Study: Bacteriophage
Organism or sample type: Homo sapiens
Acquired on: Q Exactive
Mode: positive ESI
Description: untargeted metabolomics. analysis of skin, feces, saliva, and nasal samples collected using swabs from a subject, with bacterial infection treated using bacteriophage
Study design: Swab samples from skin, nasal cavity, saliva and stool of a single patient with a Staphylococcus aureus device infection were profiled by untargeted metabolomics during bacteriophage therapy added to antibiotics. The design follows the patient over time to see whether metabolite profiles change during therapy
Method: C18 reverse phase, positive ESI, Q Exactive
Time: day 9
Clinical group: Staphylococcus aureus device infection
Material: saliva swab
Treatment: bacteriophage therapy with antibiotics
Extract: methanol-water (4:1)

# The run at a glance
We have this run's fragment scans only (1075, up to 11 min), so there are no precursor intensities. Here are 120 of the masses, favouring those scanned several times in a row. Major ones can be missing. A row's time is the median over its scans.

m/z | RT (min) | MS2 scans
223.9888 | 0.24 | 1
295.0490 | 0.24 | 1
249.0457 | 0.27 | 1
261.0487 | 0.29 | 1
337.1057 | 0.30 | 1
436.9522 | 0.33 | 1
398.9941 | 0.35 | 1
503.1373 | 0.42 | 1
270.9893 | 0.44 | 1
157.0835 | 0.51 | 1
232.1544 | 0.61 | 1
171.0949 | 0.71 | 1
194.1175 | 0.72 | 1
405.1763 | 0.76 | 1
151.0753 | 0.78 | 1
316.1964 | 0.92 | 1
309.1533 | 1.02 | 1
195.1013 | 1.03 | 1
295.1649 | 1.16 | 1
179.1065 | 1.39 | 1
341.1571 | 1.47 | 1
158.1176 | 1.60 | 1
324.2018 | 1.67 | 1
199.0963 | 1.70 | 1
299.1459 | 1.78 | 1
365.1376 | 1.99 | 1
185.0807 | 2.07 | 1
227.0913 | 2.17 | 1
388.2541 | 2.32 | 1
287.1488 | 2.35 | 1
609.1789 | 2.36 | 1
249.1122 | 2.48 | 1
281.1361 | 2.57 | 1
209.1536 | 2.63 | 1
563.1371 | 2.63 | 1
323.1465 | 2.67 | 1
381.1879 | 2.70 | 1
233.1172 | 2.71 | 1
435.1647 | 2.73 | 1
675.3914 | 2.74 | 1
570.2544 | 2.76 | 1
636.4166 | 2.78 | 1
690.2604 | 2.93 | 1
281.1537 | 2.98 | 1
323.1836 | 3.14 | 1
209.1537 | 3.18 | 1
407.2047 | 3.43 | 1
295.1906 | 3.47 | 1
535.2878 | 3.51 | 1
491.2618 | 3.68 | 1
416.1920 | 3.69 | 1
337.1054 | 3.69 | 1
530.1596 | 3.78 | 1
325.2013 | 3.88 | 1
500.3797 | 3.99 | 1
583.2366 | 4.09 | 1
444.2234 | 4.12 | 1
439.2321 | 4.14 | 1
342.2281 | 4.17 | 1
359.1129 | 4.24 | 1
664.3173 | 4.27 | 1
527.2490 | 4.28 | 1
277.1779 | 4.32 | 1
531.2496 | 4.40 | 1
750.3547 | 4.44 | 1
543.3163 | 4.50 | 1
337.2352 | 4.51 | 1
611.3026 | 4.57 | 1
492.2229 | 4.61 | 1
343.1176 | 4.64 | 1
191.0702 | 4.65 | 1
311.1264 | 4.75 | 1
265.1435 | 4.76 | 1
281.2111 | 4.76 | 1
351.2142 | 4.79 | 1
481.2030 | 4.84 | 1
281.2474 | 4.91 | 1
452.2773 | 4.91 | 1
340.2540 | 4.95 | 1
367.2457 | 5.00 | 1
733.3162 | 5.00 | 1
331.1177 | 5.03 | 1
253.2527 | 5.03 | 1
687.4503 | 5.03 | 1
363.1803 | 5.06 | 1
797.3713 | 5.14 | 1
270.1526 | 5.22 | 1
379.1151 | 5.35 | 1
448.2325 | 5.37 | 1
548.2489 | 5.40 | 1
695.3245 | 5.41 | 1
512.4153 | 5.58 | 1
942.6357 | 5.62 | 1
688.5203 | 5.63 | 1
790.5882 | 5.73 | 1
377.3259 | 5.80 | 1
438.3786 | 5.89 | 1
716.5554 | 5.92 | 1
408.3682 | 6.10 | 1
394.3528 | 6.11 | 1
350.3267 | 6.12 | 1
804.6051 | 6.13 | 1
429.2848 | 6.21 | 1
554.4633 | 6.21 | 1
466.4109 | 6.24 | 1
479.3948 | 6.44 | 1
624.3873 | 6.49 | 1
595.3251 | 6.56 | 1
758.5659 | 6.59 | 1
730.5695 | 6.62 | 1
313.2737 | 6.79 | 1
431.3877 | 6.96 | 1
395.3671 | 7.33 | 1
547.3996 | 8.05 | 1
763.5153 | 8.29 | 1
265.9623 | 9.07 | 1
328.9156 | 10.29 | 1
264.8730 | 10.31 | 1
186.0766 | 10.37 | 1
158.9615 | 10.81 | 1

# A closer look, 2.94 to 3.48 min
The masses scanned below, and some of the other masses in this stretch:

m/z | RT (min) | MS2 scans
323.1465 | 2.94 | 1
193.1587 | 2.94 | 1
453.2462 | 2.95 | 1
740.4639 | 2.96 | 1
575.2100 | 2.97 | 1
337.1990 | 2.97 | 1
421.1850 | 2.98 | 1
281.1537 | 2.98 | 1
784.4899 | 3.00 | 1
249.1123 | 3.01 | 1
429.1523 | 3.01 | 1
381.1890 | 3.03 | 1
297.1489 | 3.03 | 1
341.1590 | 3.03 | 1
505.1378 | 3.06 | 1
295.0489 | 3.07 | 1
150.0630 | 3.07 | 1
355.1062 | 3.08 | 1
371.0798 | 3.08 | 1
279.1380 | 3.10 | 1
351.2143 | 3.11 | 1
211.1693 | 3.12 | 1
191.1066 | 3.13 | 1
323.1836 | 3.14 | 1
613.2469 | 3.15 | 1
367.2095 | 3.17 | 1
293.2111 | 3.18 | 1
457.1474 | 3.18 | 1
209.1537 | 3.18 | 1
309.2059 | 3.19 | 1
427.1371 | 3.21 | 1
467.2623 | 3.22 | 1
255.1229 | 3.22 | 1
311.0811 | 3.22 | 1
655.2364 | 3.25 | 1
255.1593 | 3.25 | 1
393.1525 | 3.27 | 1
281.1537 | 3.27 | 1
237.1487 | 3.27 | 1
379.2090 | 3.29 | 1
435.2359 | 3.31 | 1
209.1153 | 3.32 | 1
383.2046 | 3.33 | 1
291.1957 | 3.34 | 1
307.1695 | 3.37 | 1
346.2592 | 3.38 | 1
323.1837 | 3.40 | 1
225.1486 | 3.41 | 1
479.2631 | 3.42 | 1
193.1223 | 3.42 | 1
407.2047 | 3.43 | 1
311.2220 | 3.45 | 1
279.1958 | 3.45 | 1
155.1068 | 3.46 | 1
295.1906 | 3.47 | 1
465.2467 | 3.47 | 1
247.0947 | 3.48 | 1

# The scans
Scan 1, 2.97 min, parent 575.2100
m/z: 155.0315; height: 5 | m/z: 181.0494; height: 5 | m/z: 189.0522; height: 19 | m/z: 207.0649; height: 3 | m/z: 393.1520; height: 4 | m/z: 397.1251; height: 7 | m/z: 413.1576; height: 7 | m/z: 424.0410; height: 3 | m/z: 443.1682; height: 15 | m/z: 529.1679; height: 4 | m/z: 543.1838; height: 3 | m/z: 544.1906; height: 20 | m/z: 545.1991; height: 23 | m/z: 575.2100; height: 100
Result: Ion C27H36NaO12+, likely [M+Na]+ of C27H36O12; structure open.
Ranked candidates for C27H36O12 [M+Na]+: Lyoniside, COc1cc(C2c3c(cc(OC)c(O)c3OC)CC(CO)C2COC2OCC(O)C(O)C2O)cc(OC)c1O (17%); Prupaside, COc1cc(CC2COC(c3cc(OC)c(O)c(OC)c3)C2COC2OCC(O)C(O)C2O)cc(OC)c1O (5%); COc1cc(C2c3c(cc(OC)c(OC4OCC(O)C(O)C4O)c3OC)CC(CO)C2CO)cc(OC)c1O (4%); something else (74%)
Peaks: 575.2100: C27H36NaO12+ (precursor); 545.1991: C26H34NaO11+ loss of CH2O; 544.1906: C26H33NaO11+•; 543.1838: C26H32NaO11+ loss of CH4O; 529.1679: C25H30NaO11+ loss of C2H6O; 443.1682: C22H28NaO8+ loss of C5H8O4; 413.1576: C21H26NaO7+ loss of C6H10O5; 397.1251: C20H22NaO7+ loss of C7H14O5; 393.1520: C18H26NaO8+ loss of C9H10O4; 207.0649: C11H11O4+; 189.0522: C9H10NaO3+; 181.0494: C9H9O4+; 155.0315: C5H8NaO4+

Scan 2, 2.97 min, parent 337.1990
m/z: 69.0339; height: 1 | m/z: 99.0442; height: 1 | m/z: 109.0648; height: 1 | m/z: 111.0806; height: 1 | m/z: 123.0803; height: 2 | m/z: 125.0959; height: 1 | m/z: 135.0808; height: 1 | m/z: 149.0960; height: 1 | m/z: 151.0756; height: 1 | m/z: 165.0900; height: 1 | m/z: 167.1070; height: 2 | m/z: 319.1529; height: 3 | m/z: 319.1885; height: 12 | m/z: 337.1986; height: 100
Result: Ion formula probably C17H30NaO5+.
Peaks: 337.1986: C17H30NaO5+ (precursor); 319.1885: C17H28NaO4+ loss of H2O; 167.1070: C10H15O2+ loss of C7H15NaO3; 151.0756: C9H11O2+; 149.0960: C10H13O+; 135.0808: C9H11O+; 125.0959: C8H13O+; 123.0803: C8H11O+; 111.0806: C7H11O+; 109.0648: C7H9O+; 99.0442: C5H7O2+; 69.0339: C4H5O+

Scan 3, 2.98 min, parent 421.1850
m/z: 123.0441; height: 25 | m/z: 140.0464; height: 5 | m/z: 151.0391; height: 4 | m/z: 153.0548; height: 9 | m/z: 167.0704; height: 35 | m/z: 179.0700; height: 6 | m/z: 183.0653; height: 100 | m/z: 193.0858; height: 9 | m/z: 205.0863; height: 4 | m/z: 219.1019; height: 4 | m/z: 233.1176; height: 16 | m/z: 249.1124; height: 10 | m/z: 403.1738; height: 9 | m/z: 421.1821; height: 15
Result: Ion C22H29O8+, likely [M+H]+ of C22H28O8; structure open.
Ranked candidates for C22H28O8 [M+H]+: COc1cc(CC2COCC2Cc2cc(OC)c(O)c(OC)c2O)cc(OC)c1O (in silico) (16%); something else (84%)
Peaks: 421.1821: C22H29O8+ (precursor); 249.1124: C14H17O4+ loss of C8H12O4; 233.1176: C14H17O3+ loss of C8H12O5; 193.0858: C11H13O3+; 183.0653: C9H11O4+; 179.0700: C10H11O3+; 167.0704: C9H11O3+; 153.0548: C8H9O3+; 151.0391: C8H7O3+; 123.0441: C7H7O2+

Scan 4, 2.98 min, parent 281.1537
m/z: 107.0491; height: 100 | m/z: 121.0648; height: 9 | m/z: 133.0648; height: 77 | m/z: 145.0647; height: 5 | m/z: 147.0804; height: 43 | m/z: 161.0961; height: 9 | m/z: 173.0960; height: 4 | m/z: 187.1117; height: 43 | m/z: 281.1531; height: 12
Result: Ion formula C19H21O2+; adduct and structure open.
Peaks: 281.1531: C19H21O2+ (precursor); 187.1117: C13H15O+ loss of C6H6O; 161.0961: C11H13O+ loss of C8H8O; 147.0804: C10H11O+ loss of C9H10O; 145.0647: C10H9O+ loss of C9H12O; 133.0648: C9H9O+ loss of C10H12O; 121.0648: C8H9O+ loss of C11H12O; 107.0491: C7H7O+ loss of C12H14O

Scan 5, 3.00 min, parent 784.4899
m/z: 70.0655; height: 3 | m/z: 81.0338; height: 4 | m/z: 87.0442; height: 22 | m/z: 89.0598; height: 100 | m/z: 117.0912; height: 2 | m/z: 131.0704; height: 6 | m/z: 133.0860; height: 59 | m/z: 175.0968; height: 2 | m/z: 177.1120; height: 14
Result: [M+NH4]+ of C34H70O18, probably HO-PEG17-OH, OCCOCCOCCOCCOCCOCCOCCOCCOCCOCCOCCOCCOCCOCCOCCOCCOCCO. Class: Organooxygen compounds.
Ranked candidates for C34H70O18 [M+NH4]+: HO-PEG17-OH, OCCOCCOCCOCCOCCOCCOCCOCCOCCOCCOCCOCCOCCOCCOCCOCCOCCO (87%); something else (13%)
Peaks: 177.1120: C8H17O4+ (piece *CCOCCOCCOCCO); 133.0860: C6H13O3+ (piece *CCOCCOCCO); 131.0704: C6H11O3+; 89.0598: C4H9O2+ (piece *CCOCCO); 87.0442: C4H7O2+

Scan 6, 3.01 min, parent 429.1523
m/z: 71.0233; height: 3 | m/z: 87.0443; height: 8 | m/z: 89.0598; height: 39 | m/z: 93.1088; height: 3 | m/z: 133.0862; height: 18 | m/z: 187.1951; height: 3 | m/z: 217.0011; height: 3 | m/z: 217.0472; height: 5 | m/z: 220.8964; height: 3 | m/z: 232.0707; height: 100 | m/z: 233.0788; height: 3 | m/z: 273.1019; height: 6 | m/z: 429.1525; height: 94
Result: [M+Na]+ of C21H26O8; best candidate, uncertain: COc1cc(C(O)C(CO)Oc2c(OC)cc(C=CCO)cc2OC)ccc1O.
Ranked candidates for C21H26O8 [M+Na]+: COc1cc(C(O)C(CO)Oc2c(OC)cc(C=CCO)cc2OC)ccc1O (54%); COc1ccc(C(O)C(CO)Oc2c(OC)cc(C=CCO)cc2OC)cc1O (4%); something else (42%)
Peaks: 429.1525: C21H26NaO8+ (precursor); 232.0707: C11H13NaO4+•; 217.0472: C10H10NaO4+; 133.0862: C6H13O3+; 89.0598: C4H9O2+; 87.0443: C4H7O2+

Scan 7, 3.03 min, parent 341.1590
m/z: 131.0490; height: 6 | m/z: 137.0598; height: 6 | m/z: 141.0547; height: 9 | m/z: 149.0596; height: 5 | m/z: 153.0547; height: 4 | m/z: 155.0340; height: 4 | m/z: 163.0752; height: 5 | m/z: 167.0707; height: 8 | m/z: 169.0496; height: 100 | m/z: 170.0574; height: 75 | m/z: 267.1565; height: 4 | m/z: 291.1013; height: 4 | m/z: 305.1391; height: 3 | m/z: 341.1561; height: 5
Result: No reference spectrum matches. Tentative formulas, best first: C17H25O7+, score 0.77. If right, neutral C17H24O7, [M+H]+. Under C17H25O7+: assigned product ions: 169.0496 C8H9O4+, 167.0707 C9H11O3+, 163.0752 C10H11O2+, 155.0340 C7H7O4+, 149.0596 C9H9O2+, 141.0547 C7H9O3+, 137.0598 C8H9O2+, 131.0490 C9H7O+.

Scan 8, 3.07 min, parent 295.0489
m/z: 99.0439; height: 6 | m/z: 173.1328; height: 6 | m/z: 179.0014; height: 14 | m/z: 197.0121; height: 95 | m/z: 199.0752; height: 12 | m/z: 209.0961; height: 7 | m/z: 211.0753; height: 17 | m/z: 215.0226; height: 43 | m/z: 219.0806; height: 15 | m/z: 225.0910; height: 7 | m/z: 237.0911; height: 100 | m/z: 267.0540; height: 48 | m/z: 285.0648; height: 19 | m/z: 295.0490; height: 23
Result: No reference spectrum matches. No formula scored well. Losses from the precursor: CO to 267.0540. Low-mass fragments fit 99.0439 C5H7O2+.

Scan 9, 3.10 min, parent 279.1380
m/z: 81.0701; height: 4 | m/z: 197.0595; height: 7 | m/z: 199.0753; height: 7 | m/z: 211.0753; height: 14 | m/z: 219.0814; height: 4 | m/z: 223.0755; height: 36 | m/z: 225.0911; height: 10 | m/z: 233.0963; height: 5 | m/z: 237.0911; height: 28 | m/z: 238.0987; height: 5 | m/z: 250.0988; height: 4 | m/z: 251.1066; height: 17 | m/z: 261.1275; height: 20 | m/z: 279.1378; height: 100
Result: Ion formula C19H19O2+; adduct and structure open.
Peaks: 279.1378: C19H19O2+ (precursor); 261.1275: C19H17O+ loss of H2O; 251.1066: C17H15O2+ loss of C2H4; 238.0987: C16H14O2+•; 237.0911: C16H13O2+ loss of C3H6; 233.0963: C17H13O+ loss of C2H6O; 225.0911: C15H13O2+ loss of C4H6; 223.0755: C15H11O2+ loss of C4H8; 219.0814: C16H11O+ loss of C3H8O; 211.0753: C14H11O2+ loss of C5H8; 199.0753: C13H11O2+ loss of C6H8; 197.0595: C13H9O2+ loss of C6H10; 81.0701: C6H9+ loss of C13H10O2

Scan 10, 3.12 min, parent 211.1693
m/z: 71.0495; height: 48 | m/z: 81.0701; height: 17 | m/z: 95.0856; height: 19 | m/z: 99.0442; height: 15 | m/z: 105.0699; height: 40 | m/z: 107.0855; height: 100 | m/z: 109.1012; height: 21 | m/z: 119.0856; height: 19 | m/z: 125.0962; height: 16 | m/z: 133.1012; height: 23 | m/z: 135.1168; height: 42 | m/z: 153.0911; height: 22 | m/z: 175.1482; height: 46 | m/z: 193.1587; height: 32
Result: Ion C13H23O2+, likely [M+H]+ of C13H22O2; structure open.
Ranked candidates for C13H22O2 [M+H]+: CC(=O)CCC=C(C)CCC(=O)C(C)C (in silico) (9%); C=C1CCC(O)C(C)(C)C1CCC(C)=O (7%); 4-(4-hydroxy-2,6,6-trimethylcyclohexen-1-yl)butan-2-one, CC(=O)CCC1=C(C)CC(O)CC1(C)C (4%); something else (80%)
Peaks: 193.1587: C13H21O+ loss of H2O; 175.1482: C13H19+ loss of 2 H2O; 153.0911: C9H13O2+ loss of C4H10; 135.1168: C10H15+ loss of C3H8O2; 133.1012: C10H13+; 125.0962: C8H13O+ loss of C5H10O; 109.1012: C8H13+ loss of C5H10O2; 107.0855: C8H11+ loss of C5H12O2; 105.0699: C8H9+; 99.0442: C5H7O2+ loss of C8H16; 95.0856: C7H11+ loss of C6H12O2; 81.0701: C6H9+ loss of C7H14O2; 71.0495: C4H7O+ loss of C9H16O

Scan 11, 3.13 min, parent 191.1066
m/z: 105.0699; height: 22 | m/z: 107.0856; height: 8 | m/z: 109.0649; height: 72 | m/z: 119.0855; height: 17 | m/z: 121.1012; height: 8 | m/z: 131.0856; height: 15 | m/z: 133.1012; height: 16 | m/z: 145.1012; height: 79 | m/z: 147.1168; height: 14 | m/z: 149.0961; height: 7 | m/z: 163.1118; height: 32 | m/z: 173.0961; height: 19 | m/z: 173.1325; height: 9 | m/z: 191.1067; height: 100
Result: Ion formula C12H15O2+; adduct and structure open.
Peaks: 191.1067: C12H15O2+ (precursor); 173.0961: C12H13O+ loss of H2O; 163.1118: C11H15O+ loss of CO; 149.0961: C10H13O+ loss of C2H2O; 147.1168: C11H15+ loss of CO2; 145.1012: C11H13+ loss of CH2O2; 133.1012: C10H13+ loss of C2H2O2; 131.0856: C10H11+ loss of C2H4O2; 121.1012: C9H13+ loss of C3H2O2; 119.0855: C9H11+ loss of C3H4O2; 109.0649: C7H9O+ loss of C5H6O; 107.0856: C8H11+ loss of C4H4O2; 105.0699: C8H9+ loss of C4H6O2

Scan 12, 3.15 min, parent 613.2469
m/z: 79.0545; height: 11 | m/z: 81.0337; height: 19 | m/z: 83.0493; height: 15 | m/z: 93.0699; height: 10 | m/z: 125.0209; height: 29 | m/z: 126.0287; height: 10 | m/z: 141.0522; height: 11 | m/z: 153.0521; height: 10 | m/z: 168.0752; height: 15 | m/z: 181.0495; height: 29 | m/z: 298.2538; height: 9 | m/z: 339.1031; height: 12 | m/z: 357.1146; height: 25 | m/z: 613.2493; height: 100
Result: Ion formula probably C27H42NaO14+.
Peaks: 613.2493: C27H42NaO14+ (precursor); 181.0495: C9H9O4+; 153.0521: C6H10NaO3+; 141.0522: C5H10NaO3+; 125.0209: C4H6NaO3+; 93.0699: C7H9+; 83.0493: C5H7O+; 81.0337: C5H5O+; 79.0545: C6H7+

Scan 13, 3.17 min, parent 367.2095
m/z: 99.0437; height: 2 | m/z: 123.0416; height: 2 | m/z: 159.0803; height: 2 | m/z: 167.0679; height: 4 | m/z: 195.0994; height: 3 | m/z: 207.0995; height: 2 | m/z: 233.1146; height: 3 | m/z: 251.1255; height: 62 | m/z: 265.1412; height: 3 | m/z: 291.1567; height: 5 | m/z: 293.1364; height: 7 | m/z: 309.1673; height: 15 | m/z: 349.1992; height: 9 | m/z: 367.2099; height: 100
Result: Ion C18H32NaO6+, likely [M+Na]+ of C18H32O6; structure open.
Peaks: 367.2099: C18H32NaO6+ (precursor); 349.1992: C18H30NaO5+ loss of H2O; 309.1673: C15H26NaO5+ loss of C3H6O; 293.1364: C14H22NaO5+ loss of C4H10O; 291.1567: C15H24NaO4+ loss of C3H8O2; 265.1412: C13H22NaO4+ loss of C5H10O2; 251.1255: C12H20NaO4+ loss of C6H12O2; 233.1146: C12H18NaO3+ loss of C6H14O3; 195.0994: C9H16NaO3+ loss of C9H16O3; 167.0679: C7H12NaO3+

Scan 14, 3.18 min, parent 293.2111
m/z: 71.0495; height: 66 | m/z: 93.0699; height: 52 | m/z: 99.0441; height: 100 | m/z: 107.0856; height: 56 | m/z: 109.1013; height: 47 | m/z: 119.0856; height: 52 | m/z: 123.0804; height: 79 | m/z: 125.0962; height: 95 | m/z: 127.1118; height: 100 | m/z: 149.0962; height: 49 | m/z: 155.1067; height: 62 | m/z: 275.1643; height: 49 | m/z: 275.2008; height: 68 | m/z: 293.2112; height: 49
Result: Ion formula C18H29O3+; adduct and structure open.
Peaks: 293.2112: C18H29O3+ (precursor); 275.2008: C18H27O2+ loss of H2O; 155.1067: C9H15O2+ loss of C9H14O; 149.0962: C10H13O+ loss of C8H16O2; 127.1118: C8H15O+ loss of C10H14O2; 125.0962: C8H13O+ loss of C10H16O2; 123.0804: C8H11O+ loss of C10H18O2; 119.0856: C9H11+ loss of C9H18O3; 109.1013: C8H13+ loss of C10H16O3; 107.0856: C8H11+ loss of C10H18O3; 99.0441: C5H7O2+ loss of C13H22O; 93.0699: C7H9+; 71.0495: C4H7O+

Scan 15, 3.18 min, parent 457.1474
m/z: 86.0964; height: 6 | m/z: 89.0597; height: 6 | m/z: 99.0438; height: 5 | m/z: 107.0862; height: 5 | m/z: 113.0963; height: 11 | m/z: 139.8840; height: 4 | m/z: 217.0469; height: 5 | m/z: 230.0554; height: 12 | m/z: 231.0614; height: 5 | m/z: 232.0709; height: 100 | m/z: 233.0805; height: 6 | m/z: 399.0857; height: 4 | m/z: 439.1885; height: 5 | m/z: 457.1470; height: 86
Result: Ion C22H26NaO9+, likely [M+Na]+ of C22H26O9; structure open.
Ranked candidates for C22H26O9 [M+Na]+: COc1cc(C(=O)C(CO)Oc2c(OC)cc(C=CCO)cc2OC)cc(OC)c1O (in silico) (12%); COc1cc(C(O)C(CO)Oc2c(OC)cc(C=CCO)cc2OC)cc2c1OCO2 (in silico) (5%); something else (83%)
Peaks: 457.1470: C22H26NaO9+ (precursor); 233.0805: C13H13O4+; 232.0709: C11H13NaO4+•; 230.0554: C11H11NaO4+•; 217.0469: C10H10NaO4+; 113.0963: C7H13O+; 107.0862: C8H11+; 99.0438: C5H7O2+; 89.0597: C4H9O2+

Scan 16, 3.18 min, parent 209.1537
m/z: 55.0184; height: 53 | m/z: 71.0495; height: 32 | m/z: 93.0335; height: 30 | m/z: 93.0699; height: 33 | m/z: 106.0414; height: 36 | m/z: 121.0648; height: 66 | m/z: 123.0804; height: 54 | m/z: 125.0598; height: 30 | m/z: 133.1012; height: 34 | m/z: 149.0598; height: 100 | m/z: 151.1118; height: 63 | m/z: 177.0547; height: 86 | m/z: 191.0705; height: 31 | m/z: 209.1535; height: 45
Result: Ion C13H21O2+, likely [M+H]+ of C13H20O2; structure open.
Peaks: 209.1535: C13H21O2+ (precursor); 151.1118: C10H15O+ loss of C3H6O; 133.1012: C10H13+ loss of C3H8O2; 125.0598: C7H9O2+ loss of C6H12; 123.0804: C8H11O+ loss of C5H10O; 121.0648: C8H9O+ loss of C5H12O; 106.0414: C7H6O+•; 93.0699: C7H9+ loss of C6H12O2; 93.0335: C6H5O+ loss of C7H16O; 71.0495: C4H7O+ loss of C9H14O; 55.0184: C3H3O+ loss of C10H18O

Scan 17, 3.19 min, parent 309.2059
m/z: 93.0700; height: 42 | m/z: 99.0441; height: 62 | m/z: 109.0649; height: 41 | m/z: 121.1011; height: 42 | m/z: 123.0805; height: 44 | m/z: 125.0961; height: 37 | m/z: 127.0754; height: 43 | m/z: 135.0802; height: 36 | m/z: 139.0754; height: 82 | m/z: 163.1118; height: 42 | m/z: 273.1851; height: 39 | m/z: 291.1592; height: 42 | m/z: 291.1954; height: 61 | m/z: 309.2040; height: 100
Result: Ion formula C18H29O4+; adduct and structure open.
Peaks: 309.2040: C18H29O4+ (precursor); 291.1954: C18H27O3+ loss of H2O; 273.1851: C18H25O2+ loss of 2 H2O; 163.1118: C11H15O+ loss of C7H14O3; 139.0754: C8H11O2+ loss of C10H18O2; 135.0802: C9H11O+ loss of C9H18O3; 127.0754: C7H11O2+ loss of C11H18O2; 125.0961: C8H13O+ loss of C10H16O3; 123.0805: C8H11O+ loss of C10H18O3; 121.1011: C9H13+ loss of C9H16O4; 109.0649: C7H9O+; 99.0441: C5H7O2+; 93.0700: C7H9+

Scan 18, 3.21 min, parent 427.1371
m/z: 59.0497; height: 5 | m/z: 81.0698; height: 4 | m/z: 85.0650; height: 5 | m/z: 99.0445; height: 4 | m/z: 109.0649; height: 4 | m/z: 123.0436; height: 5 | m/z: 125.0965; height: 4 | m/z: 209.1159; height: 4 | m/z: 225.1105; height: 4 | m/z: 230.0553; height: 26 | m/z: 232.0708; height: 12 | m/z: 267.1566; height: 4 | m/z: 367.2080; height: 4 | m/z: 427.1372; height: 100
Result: Ion formula probably C21H24NaO8+.
Ranked candidates for C21H24O8 [M+Na]+: armaosigenin, COc1cc(C(O)C(CO)Oc2c(OC)cc(C=CC=O)cc2OC)ccc1O (10%); something else (90%)
Peaks: 427.1372: C21H24NaO8+ (precursor); 232.0708: C11H13NaO4+•; 230.0553: C11H11NaO4+•; 225.1105: C10H18NaO4+; 209.1159: C10H18NaO3+; 125.0965: C8H13O+; 123.0436: C7H7O2+; 109.0649: C7H9O+; 99.0445: C5H7O2+; 85.0650: C5H9O+; 81.0698: C6H9+; 59.0497: C3H7O+

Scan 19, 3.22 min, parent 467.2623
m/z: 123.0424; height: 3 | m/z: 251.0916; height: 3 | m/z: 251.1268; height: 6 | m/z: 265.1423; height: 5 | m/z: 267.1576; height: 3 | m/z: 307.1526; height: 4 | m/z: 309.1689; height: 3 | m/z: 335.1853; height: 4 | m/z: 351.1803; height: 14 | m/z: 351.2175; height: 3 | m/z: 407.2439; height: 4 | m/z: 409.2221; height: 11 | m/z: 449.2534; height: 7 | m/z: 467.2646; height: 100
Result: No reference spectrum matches. No formula scored well.

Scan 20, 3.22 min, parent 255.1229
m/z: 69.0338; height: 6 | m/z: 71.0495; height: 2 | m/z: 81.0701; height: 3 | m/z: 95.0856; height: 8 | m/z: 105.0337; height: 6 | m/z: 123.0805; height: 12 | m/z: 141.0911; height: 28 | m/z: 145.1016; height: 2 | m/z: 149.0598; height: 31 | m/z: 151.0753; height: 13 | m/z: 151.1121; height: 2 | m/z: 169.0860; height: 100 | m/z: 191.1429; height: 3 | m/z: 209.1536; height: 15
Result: Ion C13H19O5+, likely [M+H]+ of C13H18O5; structure open.
Peaks: 169.0860: C9H13O3+ loss of C4H6O2; 151.0753: C9H11O2+ loss of C4H8O3; 149.0598: C9H9O2+ loss of C4H10O3; 141.0911: C8H13O2+ loss of C5H6O3; 123.0805: C8H11O+ loss of C5H8O4; 105.0337: C7H5O+ loss of C6H14O4; 95.0856: C7H11+ loss of C6H8O5; 69.0338: C4H5O+ loss of C9H14O4

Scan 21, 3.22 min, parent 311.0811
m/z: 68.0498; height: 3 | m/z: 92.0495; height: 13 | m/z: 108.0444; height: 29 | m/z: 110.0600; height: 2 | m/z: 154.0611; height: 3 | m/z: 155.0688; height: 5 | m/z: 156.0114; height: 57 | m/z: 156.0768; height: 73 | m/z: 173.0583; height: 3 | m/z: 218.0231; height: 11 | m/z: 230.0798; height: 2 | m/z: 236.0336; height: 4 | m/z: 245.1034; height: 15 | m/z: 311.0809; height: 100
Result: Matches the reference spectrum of Sulfadimethoxine. Formula C12H14N4O4S, ion [M+H]+, structure COc1cc(NS(=O)(=O)c2ccc(N)cc2)nc(OC)n1. (Benzenoids / Benzene and substituted derivatives).
Peaks: 311.0809: C12H15N4O4S+ (precursor); 245.1034: C12H13N4O2+ loss of H2O2S; 218.0231: C6H8N3O4S+ (piece *S(=O)(=O)Nc1cc(OC)nc(OC)n1); 156.0768: C6H10N3O2+ (piece *Nc1cc(OC)nc(OC)n1); 156.0114: C6H6NO2S+ (piece *S(=O)(=O)c1ccc(N)cc1); 154.0611: C6H8N3O2+ (piece *Nc1cc(OC)nc(OC)n1); 110.0600: C6H8NO+; 108.0444: C6H6NO+; 92.0495: C6H6N+ (piece *c1ccc(N)cc1)

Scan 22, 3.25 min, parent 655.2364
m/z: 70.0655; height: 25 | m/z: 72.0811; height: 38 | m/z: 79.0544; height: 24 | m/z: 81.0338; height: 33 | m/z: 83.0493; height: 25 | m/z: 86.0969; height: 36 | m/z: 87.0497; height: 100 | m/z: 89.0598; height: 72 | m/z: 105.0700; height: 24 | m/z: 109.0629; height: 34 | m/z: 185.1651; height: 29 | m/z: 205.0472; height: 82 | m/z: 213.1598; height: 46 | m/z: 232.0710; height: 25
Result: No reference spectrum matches. No formula scored well. Low-mass fragments fit 105.0700 C8H9+, 89.0598 C4H9O2+, 86.0969 C5H12N+, 83.0493 C5H7O+, 81.0338 C5H5O+, 79.0544 C6H7+, 72.0811 C4H10N+, 70.0655 C4H8N+.

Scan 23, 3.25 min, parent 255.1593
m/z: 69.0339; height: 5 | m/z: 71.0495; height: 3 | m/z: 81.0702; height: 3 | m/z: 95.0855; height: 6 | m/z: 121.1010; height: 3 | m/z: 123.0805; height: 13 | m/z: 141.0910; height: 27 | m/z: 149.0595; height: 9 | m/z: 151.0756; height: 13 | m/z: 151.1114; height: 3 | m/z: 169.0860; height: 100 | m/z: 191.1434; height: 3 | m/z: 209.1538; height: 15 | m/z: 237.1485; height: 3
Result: Ion formula C14H23O4+; adduct and structure open.
Peaks: 209.1538: C13H21O2+ loss of CH2O2; 169.0860: C9H13O3+ loss of C5H10O; 151.0756: C9H11O2+ loss of C5H12O2; 141.0910: C8H13O2+ loss of C6H10O2; 123.0805: C8H11O+ loss of C6H12O3; 95.0855: C7H11+ loss of C7H12O4; 69.0339: C4H5O+ loss of C10H18O3

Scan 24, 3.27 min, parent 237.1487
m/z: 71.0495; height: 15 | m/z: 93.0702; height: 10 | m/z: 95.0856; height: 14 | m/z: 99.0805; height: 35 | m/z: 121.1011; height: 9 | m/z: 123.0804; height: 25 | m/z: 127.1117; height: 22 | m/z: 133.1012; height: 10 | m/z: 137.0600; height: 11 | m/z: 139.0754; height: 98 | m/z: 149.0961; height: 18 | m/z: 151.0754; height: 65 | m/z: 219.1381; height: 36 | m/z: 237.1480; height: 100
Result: Ion formula C14H21O3+; adduct and structure open.
Peaks: 237.1480: C14H21O3+ (precursor); 219.1381: C14H19O2+ loss of H2O; 151.0754: C9H11O2+ loss of C5H10O; 149.0961: C10H13O+ loss of C4H8O2; 139.0754: C8H11O2+ loss of C6H10O; 137.0600: C8H9O2+ loss of C6H12O; 133.1012: C10H13+ loss of C4H8O3; 127.1117: C8H15O+ loss of C6H6O2; 123.0804: C8H11O+ loss of C6H10O2; 121.1011: C9H13+ loss of C5H8O3; 99.0805: C6H11O+ loss of C8H10O2; 95.0856: C7H11+ loss of C7H10O3; 93.0702: C7H9+ loss of C7H12O3; 71.0495: C4H7O+ loss of C10H14O2

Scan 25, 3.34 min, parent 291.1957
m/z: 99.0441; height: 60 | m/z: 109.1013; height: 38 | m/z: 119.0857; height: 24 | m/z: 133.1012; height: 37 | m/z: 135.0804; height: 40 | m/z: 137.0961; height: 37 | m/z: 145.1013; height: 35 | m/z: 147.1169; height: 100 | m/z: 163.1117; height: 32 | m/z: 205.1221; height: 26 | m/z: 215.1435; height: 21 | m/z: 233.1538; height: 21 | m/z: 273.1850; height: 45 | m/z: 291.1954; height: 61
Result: Ion C18H27O3+, likely [M+H]+ of C18H26O3; structure open.
Peaks: 291.1954: C18H27O3+ (precursor); 273.1850: C18H25O2+ loss of H2O; 233.1538: C15H21O2+ loss of C3H6O; 215.1435: C15H19O+ loss of C3H8O2; 205.1221: C13H17O2+ loss of C5H10O; 163.1117: C11H15O+ loss of C7H12O2; 147.1169: C11H15+ loss of C7H12O3; 145.1013: C11H13+ loss of C7H14O3; 137.0961: C9H13O+ loss of C9H14O2; 135.0804: C9H11O+ loss of C9H16O2; 133.1012: C10H13+ loss of C8H14O3; 119.0857: C9H11+ loss of C9H16O3; 109.1013: C8H13+ loss of C10H14O3; 99.0441: C5H7O2+ loss of C13H20O

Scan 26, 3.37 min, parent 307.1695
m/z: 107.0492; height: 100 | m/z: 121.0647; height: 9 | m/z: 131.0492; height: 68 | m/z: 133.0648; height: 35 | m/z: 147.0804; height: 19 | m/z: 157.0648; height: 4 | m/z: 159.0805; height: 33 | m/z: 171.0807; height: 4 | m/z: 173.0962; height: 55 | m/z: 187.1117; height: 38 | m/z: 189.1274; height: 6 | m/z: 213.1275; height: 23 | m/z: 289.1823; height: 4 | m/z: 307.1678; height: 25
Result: Ion formula C21H23O2+; adduct and structure open.
Peaks: 307.1678: C21H23O2+ (precursor); 213.1275: C15H17O+ loss of C6H6O; 189.1274: C13H17O+ loss of C8H6O; 187.1117: C13H15O+ loss of C8H8O; 173.0962: C12H13O+ loss of C9H10O; 159.0805: C11H11O+ loss of C10H12O; 157.0648: C11H9O+ loss of C10H14O; 147.0804: C10H11O+ loss of C11H12O; 133.0648: C9H9O+ loss of C12H14O; 131.0492: C9H7O+ loss of C12H16O; 121.0647: C8H9O+ loss of C13H14O; 107.0492: C7H7O+

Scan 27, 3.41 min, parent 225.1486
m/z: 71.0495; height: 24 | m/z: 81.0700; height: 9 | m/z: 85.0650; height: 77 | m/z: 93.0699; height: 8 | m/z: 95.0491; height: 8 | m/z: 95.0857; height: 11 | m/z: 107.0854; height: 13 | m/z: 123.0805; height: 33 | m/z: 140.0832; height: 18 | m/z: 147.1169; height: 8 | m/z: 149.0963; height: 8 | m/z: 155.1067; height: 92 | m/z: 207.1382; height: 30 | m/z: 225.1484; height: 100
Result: Ion formula C13H21O3+; adduct and structure open.
Peaks: 225.1484: C13H21O3+ (precursor); 207.1382: C13H19O2+ loss of H2O; 155.1067: C9H15O2+ loss of C4H6O; 149.0963: C10H13O+ loss of C3H8O2; 147.1169: C11H15+ loss of C2H6O3; 123.0805: C8H11O+ loss of C5H10O2; 107.0854: C8H11+ loss of C5H10O3; 95.0857: C7H11+ loss of C6H10O3; 95.0491: C6H7O+ loss of C7H14O2; 93.0699: C7H9+ loss of C6H12O3; 85.0650: C5H9O+ loss of C8H12O2; 81.0700: C6H9+ loss of C7H12O3; 71.0495: C4H7O+ loss of C9H14O2

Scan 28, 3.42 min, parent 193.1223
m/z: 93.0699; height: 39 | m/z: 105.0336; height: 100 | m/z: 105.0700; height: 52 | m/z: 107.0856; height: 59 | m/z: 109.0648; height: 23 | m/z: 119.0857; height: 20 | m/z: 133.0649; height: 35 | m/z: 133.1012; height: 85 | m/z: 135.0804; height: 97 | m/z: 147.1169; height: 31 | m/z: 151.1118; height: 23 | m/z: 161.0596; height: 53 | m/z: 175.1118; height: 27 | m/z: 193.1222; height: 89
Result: Ion formula C12H17O2+; adduct and structure open.
Peaks: 193.1222: C12H17O2+ (precursor); 175.1118: C12H15O+ loss of H2O; 151.1118: C10H15O+ loss of C2H2O; 147.1169: C11H15+ loss of CH2O2; 135.0804: C9H11O+ loss of C3H6O; 133.1012: C10H13+ loss of C2H4O2; 133.0649: C9H9O+ loss of C3H8O; 119.0857: C9H11+ loss of C3H6O2; 109.0648: C7H9O+ loss of C5H8O; 107.0856: C8H11+ loss of C4H6O2; 105.0700: C8H9+ loss of C4H8O2; 105.0336: C7H5O+ loss of C5H12O; 93.0699: C7H9+ loss of C5H8O2

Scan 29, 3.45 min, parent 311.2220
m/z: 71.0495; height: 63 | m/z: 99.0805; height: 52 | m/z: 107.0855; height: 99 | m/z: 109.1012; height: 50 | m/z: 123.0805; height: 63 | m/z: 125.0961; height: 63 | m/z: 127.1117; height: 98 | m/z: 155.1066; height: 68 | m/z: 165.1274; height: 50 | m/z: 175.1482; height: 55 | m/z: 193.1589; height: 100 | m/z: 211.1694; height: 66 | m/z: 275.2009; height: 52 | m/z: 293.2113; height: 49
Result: Ion formula C18H31O4+; adduct and structure open.
Peaks: 293.2113: C18H29O3+ loss of H2O; 275.2009: C18H27O2+ loss of 2 H2O; 211.1694: C13H23O2+ loss of C5H8O2; 193.1589: C13H21O+ loss of C5H10O3; 175.1482: C13H19+ loss of C5H12O4; 165.1274: C11H17O+ loss of C7H14O3; 155.1066: C9H15O2+ loss of C9H16O2; 127.1117: C8H15O+ loss of C10H16O3; 125.0961: C8H13O+ loss of C10H18O3; 123.0805: C8H11O+ loss of C10H20O3; 109.1012: C8H13+; 107.0855: C8H11+; 99.0805: C6H11O+; 71.0495: C4H7O+

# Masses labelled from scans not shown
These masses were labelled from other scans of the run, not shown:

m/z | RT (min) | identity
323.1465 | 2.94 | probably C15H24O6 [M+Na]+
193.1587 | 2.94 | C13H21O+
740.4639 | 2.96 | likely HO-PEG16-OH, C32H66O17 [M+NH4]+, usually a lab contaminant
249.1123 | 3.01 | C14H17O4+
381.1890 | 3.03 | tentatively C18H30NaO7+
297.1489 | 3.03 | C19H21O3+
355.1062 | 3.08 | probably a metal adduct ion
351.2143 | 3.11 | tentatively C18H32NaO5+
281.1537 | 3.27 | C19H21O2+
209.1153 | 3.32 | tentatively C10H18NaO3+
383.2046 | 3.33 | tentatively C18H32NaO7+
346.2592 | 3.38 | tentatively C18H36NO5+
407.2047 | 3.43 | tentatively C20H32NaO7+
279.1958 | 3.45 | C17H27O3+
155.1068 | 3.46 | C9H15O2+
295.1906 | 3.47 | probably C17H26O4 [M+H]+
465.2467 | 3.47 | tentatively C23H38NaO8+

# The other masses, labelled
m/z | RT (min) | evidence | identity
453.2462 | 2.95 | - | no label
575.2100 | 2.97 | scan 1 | probably C27H36O12 [M+Na]+
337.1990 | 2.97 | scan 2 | tentatively C17H30NaO5+
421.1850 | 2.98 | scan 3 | probably C22H28O8 [M+H]+
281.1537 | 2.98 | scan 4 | C19H21O2+
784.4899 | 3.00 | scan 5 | likely HO-PEG17-OH, C34H70O18 [M+NH4]+, usually a lab contaminant
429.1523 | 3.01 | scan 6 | tentatively COc1cc(C(O)C(CO)Oc2c(OC)cc(C=CCO)cc2OC)ccc1O, C21H26O8 [M+Na]+
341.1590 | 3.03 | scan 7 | no label
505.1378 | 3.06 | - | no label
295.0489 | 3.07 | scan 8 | no label
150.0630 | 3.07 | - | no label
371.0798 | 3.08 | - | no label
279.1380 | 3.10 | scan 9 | C19H19O2+
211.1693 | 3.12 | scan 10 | probably C13H22O2 [M+H]+
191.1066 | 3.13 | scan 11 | C12H15O2+
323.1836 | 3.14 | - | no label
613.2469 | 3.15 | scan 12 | tentatively C27H42NaO14+
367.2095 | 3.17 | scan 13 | probably C18H32O6 [M+Na]+
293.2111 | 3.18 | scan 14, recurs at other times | C18H29O3+ (perhaps background, or a peak's tail)
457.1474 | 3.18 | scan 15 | probably C22H26O9 [M+Na]+
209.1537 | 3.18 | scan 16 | probably C13H20O2 [M+H]+
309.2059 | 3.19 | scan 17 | C18H29O4+
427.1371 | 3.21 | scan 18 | tentatively C21H24NaO8+
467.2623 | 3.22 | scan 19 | no label
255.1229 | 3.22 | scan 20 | probably C13H18O5 [M+H]+
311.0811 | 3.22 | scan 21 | putatively Sulfadimethoxine, C12H14N4O4S [M+H]+, often an added standard
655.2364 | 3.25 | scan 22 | no label
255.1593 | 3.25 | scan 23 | C14H23O4+
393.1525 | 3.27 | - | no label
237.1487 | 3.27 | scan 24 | C14H21O3+
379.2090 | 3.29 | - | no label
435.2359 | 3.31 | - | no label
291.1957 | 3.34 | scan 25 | probably C18H26O3 [M+H]+
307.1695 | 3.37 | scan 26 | C21H23O2+
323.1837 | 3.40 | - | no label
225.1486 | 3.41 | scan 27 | C13H21O3+
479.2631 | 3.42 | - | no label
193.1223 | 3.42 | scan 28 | C12H17O2+
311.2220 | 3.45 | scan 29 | C18H31O4+
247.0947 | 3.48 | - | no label